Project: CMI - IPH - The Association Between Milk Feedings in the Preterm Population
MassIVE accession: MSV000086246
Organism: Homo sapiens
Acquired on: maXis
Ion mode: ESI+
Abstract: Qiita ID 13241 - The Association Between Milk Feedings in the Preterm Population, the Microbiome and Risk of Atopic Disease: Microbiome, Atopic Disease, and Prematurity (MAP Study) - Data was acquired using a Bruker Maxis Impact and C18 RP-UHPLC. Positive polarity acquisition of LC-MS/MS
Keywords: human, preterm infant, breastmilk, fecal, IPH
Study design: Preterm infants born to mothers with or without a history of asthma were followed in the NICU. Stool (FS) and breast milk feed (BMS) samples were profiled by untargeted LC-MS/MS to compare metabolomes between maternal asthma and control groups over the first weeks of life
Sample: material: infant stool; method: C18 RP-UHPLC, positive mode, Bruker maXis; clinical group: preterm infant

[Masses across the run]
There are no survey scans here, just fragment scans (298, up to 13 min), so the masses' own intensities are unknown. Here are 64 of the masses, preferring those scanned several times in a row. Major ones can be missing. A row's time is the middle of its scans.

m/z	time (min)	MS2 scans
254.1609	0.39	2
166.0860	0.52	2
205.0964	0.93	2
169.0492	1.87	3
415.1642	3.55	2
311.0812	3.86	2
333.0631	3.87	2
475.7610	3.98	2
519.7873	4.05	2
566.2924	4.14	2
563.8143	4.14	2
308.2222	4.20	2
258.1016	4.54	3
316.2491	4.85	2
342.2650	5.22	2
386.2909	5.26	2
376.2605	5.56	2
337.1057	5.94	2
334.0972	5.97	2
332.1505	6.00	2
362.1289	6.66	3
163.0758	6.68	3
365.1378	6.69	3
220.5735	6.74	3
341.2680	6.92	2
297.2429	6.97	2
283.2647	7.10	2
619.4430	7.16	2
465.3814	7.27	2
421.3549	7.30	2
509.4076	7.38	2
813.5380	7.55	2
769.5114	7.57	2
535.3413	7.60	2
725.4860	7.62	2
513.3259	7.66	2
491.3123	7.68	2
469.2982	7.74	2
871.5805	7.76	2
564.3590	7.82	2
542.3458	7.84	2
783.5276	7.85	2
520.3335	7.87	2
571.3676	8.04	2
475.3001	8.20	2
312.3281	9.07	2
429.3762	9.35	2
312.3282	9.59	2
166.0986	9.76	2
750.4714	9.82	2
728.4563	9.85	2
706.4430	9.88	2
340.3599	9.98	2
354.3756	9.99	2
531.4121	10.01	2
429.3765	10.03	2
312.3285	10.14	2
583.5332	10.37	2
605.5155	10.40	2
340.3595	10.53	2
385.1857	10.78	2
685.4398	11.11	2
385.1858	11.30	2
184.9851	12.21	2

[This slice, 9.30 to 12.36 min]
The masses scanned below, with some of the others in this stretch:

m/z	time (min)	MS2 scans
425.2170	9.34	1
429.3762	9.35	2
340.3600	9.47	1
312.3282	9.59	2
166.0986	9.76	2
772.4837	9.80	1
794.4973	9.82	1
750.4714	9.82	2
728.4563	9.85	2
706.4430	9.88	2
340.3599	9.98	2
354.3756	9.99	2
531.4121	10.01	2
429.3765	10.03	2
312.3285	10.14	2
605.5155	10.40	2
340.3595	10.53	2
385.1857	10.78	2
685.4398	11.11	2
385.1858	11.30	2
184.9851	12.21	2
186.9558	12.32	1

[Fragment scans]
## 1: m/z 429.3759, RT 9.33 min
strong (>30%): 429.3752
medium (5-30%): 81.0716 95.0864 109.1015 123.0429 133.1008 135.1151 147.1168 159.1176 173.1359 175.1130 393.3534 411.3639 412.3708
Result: Tentative composition C29H49O2+. This scan alone may not settle the call.
Fragment ions: 429.3752 = precursor; 412.3708 = C29H48O+•; 411.3639 = C29H47O+ (H2O lost); 393.3534 = C29H45+ (2 H2O lost); 159.1176 = C12H15+; 147.1168 = C11H15+; 133.1008 = C10H13+; 123.0429 = C7H7O2+; 109.1015 = C8H13+; 95.0864 = C7H11+

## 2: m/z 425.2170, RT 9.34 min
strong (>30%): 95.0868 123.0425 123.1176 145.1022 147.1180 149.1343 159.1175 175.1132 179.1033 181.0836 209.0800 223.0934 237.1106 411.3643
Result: Tentative composition C22H33O8+.

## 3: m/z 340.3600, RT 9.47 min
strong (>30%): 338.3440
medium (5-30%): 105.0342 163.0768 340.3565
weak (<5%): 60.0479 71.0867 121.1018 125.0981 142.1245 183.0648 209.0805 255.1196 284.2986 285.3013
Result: Tentative composition C22H46NO+. This scan alone may not settle the call.

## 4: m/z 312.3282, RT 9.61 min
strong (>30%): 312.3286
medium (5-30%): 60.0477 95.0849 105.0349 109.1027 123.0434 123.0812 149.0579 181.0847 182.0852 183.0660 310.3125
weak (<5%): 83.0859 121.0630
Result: Fragments with one fitting formula: 95.0849 C7H11+, 83.0859 C6H11+. No confident formula. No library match.

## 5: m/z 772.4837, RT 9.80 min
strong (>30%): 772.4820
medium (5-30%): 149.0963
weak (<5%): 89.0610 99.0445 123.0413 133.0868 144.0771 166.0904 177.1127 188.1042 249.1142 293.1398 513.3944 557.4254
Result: Fragments with one fitting formula: 149.0963 C10H13O+, 133.0868 C6H13O3+, 99.0445 C5H7O2+. Possible markers: 133.0868 (polyethylene glycol unit). No confident formula. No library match.

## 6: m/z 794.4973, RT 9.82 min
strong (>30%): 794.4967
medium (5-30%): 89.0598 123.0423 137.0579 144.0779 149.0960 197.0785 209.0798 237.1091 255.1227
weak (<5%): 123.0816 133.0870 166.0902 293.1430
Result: Fragments with one fitting formula: 89.0598 C4H9O2+. Possible markers: 89.0598 (polyethylene glycol unit). No confident formula. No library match.

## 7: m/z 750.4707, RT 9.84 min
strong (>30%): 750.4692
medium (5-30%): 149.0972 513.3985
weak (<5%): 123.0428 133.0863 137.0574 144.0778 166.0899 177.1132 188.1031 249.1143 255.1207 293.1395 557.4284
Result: Fragments with one fitting formula: 133.0863 C6H13O3+. Possible markers: 133.0863 (polyethylene glycol unit). No confident formula. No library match.

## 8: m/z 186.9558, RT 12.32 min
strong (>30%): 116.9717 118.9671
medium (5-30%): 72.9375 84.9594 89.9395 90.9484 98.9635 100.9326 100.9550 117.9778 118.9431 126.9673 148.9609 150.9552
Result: Reads as inorganic or metal-containing ion.

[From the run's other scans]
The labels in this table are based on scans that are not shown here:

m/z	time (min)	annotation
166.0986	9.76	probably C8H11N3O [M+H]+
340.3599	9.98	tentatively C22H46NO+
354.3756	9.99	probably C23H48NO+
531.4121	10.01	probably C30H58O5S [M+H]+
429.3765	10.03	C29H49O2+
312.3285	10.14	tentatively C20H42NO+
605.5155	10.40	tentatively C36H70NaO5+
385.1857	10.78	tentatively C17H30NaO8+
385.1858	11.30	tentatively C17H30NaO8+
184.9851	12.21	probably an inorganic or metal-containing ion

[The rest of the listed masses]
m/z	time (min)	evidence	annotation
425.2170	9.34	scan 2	tentatively C22H33O8+
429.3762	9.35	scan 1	tentatively C29H49O2+
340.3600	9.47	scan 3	tentatively C22H46NO+
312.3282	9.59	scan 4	unknown
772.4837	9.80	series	probably an ethoxylated polymer, in a series 44.026 Da apart in neutral mass
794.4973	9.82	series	probably an ethoxylated polymer, in a series 44.026 Da apart in neutral mass
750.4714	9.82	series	probably an ethoxylated polymer, in a series 44.026 Da apart in neutral mass
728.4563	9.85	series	probably an ethoxylated polymer, in a series 44.026 Da apart in neutral mass
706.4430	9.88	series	probably an ethoxylated polymer, in a series 44.026 Da apart in neutral mass
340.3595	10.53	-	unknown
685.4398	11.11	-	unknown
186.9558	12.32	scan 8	probably an inorganic or metal-containing ion